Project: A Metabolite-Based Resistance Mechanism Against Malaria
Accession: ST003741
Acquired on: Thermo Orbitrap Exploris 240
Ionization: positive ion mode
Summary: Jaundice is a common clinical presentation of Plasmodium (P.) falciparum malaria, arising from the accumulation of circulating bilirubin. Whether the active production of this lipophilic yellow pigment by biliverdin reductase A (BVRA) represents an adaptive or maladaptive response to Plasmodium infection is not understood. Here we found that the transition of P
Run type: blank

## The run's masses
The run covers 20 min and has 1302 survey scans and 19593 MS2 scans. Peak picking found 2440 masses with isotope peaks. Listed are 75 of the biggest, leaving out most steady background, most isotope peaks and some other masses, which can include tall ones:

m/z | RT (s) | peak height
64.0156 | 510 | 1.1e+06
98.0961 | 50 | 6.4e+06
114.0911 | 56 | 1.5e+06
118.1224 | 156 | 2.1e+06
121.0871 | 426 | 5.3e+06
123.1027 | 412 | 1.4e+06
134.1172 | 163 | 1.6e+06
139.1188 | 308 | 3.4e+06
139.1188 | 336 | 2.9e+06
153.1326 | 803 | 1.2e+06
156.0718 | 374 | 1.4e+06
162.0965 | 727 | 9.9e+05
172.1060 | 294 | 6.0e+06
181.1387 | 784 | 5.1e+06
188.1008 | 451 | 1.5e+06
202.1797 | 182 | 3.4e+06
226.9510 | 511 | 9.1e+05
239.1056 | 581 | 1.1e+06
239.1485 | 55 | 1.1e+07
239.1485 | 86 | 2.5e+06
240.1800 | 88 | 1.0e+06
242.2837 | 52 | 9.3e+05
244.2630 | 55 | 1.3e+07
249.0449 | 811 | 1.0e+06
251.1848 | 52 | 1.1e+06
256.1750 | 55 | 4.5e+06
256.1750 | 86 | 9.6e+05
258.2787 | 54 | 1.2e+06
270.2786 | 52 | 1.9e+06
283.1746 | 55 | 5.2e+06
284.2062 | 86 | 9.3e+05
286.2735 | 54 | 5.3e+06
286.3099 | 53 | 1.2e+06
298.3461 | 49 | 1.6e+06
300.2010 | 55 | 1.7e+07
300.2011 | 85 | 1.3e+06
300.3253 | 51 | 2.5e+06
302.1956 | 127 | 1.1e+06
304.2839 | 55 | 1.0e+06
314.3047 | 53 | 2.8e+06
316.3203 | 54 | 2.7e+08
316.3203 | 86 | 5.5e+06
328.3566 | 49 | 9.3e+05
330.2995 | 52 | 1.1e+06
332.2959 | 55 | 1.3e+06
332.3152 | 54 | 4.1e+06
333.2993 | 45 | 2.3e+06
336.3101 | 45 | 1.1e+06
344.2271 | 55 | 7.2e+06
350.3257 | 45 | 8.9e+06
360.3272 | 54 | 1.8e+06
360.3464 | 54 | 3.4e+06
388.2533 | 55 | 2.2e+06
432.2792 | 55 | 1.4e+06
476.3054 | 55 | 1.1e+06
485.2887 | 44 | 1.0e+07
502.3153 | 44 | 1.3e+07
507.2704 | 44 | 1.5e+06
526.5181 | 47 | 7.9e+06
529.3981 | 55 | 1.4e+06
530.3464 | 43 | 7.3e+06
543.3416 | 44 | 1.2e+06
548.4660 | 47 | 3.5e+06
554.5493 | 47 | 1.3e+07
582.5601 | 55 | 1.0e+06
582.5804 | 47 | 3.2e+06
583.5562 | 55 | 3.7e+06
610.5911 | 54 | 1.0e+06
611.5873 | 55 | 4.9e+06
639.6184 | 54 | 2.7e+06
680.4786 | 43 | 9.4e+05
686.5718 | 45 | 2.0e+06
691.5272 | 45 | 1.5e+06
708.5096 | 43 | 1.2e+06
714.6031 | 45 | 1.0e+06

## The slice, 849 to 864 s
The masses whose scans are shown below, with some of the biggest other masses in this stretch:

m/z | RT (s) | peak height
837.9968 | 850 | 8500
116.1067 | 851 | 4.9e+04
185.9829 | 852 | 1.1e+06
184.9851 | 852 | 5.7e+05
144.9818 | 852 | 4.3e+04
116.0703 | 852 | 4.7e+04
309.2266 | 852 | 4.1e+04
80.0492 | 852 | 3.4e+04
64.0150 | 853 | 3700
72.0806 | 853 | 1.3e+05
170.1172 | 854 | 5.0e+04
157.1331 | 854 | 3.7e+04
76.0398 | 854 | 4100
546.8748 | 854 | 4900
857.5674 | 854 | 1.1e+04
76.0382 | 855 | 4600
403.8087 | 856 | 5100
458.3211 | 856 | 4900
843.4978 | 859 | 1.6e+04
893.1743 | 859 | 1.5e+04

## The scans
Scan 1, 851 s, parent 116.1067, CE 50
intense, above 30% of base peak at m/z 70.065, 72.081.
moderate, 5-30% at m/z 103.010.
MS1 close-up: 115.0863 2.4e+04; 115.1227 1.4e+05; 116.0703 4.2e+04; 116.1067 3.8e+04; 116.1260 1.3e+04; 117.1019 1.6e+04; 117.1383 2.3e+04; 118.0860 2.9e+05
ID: The ion is C6H14NO+.
Fragment ions:
- 70.065 C4H8N+
- 72.081 C4H10N+

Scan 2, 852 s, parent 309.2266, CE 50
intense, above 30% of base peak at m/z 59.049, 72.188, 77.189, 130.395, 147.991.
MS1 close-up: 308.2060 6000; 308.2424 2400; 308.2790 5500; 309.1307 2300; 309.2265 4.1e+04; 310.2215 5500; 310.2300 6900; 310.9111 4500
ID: The ion is C15H33O6+. A better scan would help confirm this. Some main peaks are unassigned, so the spectrum may be mixed.

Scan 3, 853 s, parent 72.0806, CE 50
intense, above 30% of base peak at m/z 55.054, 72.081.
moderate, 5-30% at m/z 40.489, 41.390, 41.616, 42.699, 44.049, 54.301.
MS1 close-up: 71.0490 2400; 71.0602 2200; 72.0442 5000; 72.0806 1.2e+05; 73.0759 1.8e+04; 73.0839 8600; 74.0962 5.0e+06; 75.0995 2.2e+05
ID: Likely formula C4H9N ([M+H]+, ion C4H10N+).
Fragment ions:
- 44.049 C2H6N+
- 55.054 C4H7+
- 72.081 C4H10N+ precursor
Ranked candidates for C4H9N [M+H]+:
- Pyrrolidine, C1CCNC1: 0.18
- butan-1-imine, CCCC=N: 0.03
- not listed: 0.79

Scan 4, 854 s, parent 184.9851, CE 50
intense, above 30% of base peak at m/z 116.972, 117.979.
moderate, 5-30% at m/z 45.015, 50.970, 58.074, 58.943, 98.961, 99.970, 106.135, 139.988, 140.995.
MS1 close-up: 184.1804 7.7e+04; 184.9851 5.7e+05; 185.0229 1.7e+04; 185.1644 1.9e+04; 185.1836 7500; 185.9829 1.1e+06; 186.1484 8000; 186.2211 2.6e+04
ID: Likely inorganic or metal-containing ion.

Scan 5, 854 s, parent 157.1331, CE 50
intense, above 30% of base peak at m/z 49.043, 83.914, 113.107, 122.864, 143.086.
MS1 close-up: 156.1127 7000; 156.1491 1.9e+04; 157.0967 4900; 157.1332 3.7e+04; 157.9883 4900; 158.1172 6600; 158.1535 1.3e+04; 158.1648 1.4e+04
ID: The ion is C8H17N2O+. A better scan would help confirm this. Some main peaks are unassigned, so the spectrum may be mixed.

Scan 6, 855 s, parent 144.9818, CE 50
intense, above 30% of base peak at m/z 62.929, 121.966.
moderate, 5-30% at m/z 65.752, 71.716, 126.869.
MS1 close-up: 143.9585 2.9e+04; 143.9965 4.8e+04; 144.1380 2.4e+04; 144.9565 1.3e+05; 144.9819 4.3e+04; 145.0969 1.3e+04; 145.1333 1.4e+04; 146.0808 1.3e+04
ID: Likely inorganic or metal-containing ion. A better scan would help confirm this. The spectrum may be mixed.

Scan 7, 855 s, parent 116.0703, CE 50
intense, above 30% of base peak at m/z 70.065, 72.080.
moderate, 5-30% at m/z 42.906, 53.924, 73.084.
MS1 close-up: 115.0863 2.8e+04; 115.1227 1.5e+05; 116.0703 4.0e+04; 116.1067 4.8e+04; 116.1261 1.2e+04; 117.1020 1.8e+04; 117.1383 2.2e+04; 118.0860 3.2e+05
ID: Proline, O=C(O)C1CCCN1; C5H9NO2, [M+H]+. No standard was run. Class: Carboxylic acids and derivatives.
Fragment ions:
- 70.065 C4H8N+ pyrrolinium (proline/pyrrolidine immonium)
- 72.080 C4H10N+
Ranked candidates for C5H9NO2 [M+H]+:
- Proline, O=C(O)C1CCCN1: 0.92
- not listed: 0.08

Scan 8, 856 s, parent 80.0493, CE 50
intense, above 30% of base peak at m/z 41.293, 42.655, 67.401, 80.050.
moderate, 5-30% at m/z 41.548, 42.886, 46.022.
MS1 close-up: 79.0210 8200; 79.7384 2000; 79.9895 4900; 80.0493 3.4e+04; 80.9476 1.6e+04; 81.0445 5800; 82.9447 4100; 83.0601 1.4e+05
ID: The ion is C5H6N+. Possibly formed in the source. Some main peaks are unassigned, so the spectrum may be mixed.

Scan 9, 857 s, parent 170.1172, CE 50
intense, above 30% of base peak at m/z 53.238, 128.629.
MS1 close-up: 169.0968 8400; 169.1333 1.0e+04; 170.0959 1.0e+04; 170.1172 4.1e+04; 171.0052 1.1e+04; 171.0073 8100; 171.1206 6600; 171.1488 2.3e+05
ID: Ion formula probably C9H16NO2+. A better scan would help confirm this. Some main peaks are unassigned, so the spectrum may be mixed.

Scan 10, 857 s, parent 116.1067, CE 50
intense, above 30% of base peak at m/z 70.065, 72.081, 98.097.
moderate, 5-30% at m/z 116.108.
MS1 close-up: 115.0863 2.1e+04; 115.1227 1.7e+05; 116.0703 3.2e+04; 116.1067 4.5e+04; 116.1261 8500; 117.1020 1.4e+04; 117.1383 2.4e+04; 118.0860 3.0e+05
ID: The ion is C6H14NO+.
Fragment ions:
- 70.065 C4H8N+
- 72.081 C4H10N+
- 98.097 C6H12N+
- 116.108 C6H14NO+ precursor

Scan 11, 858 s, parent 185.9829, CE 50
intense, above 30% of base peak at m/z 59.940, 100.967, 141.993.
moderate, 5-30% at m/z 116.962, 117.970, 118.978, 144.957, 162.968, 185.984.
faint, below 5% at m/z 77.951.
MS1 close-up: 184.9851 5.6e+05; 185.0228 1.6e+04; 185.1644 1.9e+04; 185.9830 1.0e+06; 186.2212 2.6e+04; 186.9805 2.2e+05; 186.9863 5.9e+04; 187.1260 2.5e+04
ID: Likely inorganic or metal-containing ion.

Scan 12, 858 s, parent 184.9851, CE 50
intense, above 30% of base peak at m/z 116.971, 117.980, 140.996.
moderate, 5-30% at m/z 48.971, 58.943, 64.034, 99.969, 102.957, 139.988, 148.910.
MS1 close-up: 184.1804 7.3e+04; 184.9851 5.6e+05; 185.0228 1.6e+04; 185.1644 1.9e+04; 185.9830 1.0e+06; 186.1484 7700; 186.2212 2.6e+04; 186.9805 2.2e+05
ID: Likely inorganic or metal-containing ion.

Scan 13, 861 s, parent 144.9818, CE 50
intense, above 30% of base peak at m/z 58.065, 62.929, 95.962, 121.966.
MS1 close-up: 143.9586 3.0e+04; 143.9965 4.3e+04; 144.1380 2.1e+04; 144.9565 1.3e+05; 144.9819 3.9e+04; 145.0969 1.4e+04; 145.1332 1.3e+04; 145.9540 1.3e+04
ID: Likely inorganic or metal-containing ion. The spectrum may be mixed.

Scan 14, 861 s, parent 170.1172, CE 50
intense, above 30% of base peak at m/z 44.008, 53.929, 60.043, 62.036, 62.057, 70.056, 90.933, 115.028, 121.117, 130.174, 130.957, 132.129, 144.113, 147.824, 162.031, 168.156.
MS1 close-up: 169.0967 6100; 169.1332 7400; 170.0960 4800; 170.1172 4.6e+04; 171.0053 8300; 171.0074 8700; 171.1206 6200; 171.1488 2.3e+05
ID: Ion formula probably C9H16NO2+. Some main peaks are unassigned, so the spectrum may be mixed.

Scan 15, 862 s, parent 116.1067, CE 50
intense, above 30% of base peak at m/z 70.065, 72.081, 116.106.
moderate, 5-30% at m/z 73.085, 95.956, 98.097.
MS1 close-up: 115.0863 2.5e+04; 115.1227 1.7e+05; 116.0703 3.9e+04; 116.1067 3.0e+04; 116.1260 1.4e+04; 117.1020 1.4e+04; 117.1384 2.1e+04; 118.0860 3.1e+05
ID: The ion is C6H14NO+.
Fragment ions:
- 70.065 C4H8N+
- 72.081 C4H10N+
- 98.097 C6H12N+
- 116.106 C6H14NO+ precursor

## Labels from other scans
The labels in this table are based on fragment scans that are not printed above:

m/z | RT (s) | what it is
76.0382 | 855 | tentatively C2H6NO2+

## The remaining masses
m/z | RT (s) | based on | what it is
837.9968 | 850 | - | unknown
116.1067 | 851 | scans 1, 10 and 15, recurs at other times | C6H14NO+ (perhaps background, or a peak's tail)
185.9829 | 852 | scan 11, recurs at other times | probably an inorganic or metal-containing ion (perhaps background, or a peak's tail)
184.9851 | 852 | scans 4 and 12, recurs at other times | probably an inorganic or metal-containing ion (perhaps background, or a peak's tail)
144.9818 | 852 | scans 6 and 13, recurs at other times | probably an inorganic or metal-containing ion (perhaps background, or a peak's tail)
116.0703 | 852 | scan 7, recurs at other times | Proline, C5H9NO2 [M+H]+ (perhaps background, or a peak's tail)
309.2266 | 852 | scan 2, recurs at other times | probably C15H33O6+ (the spectrum may be mixed) (perhaps background, or a peak's tail)
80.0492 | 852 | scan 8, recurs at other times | probably C5H6N+ (the spectrum may be mixed) (perhaps background, or a peak's tail)
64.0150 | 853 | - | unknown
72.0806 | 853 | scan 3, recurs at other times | probably C4H9N [M+H]+ (perhaps background, or a peak's tail)
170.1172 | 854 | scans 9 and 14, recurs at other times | tentatively C9H16NO2+ (the spectrum may be mixed) (perhaps background, or a peak's tail)
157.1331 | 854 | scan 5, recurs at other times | probably C8H17N2O+ (the spectrum may be mixed) (perhaps background, or a peak's tail)
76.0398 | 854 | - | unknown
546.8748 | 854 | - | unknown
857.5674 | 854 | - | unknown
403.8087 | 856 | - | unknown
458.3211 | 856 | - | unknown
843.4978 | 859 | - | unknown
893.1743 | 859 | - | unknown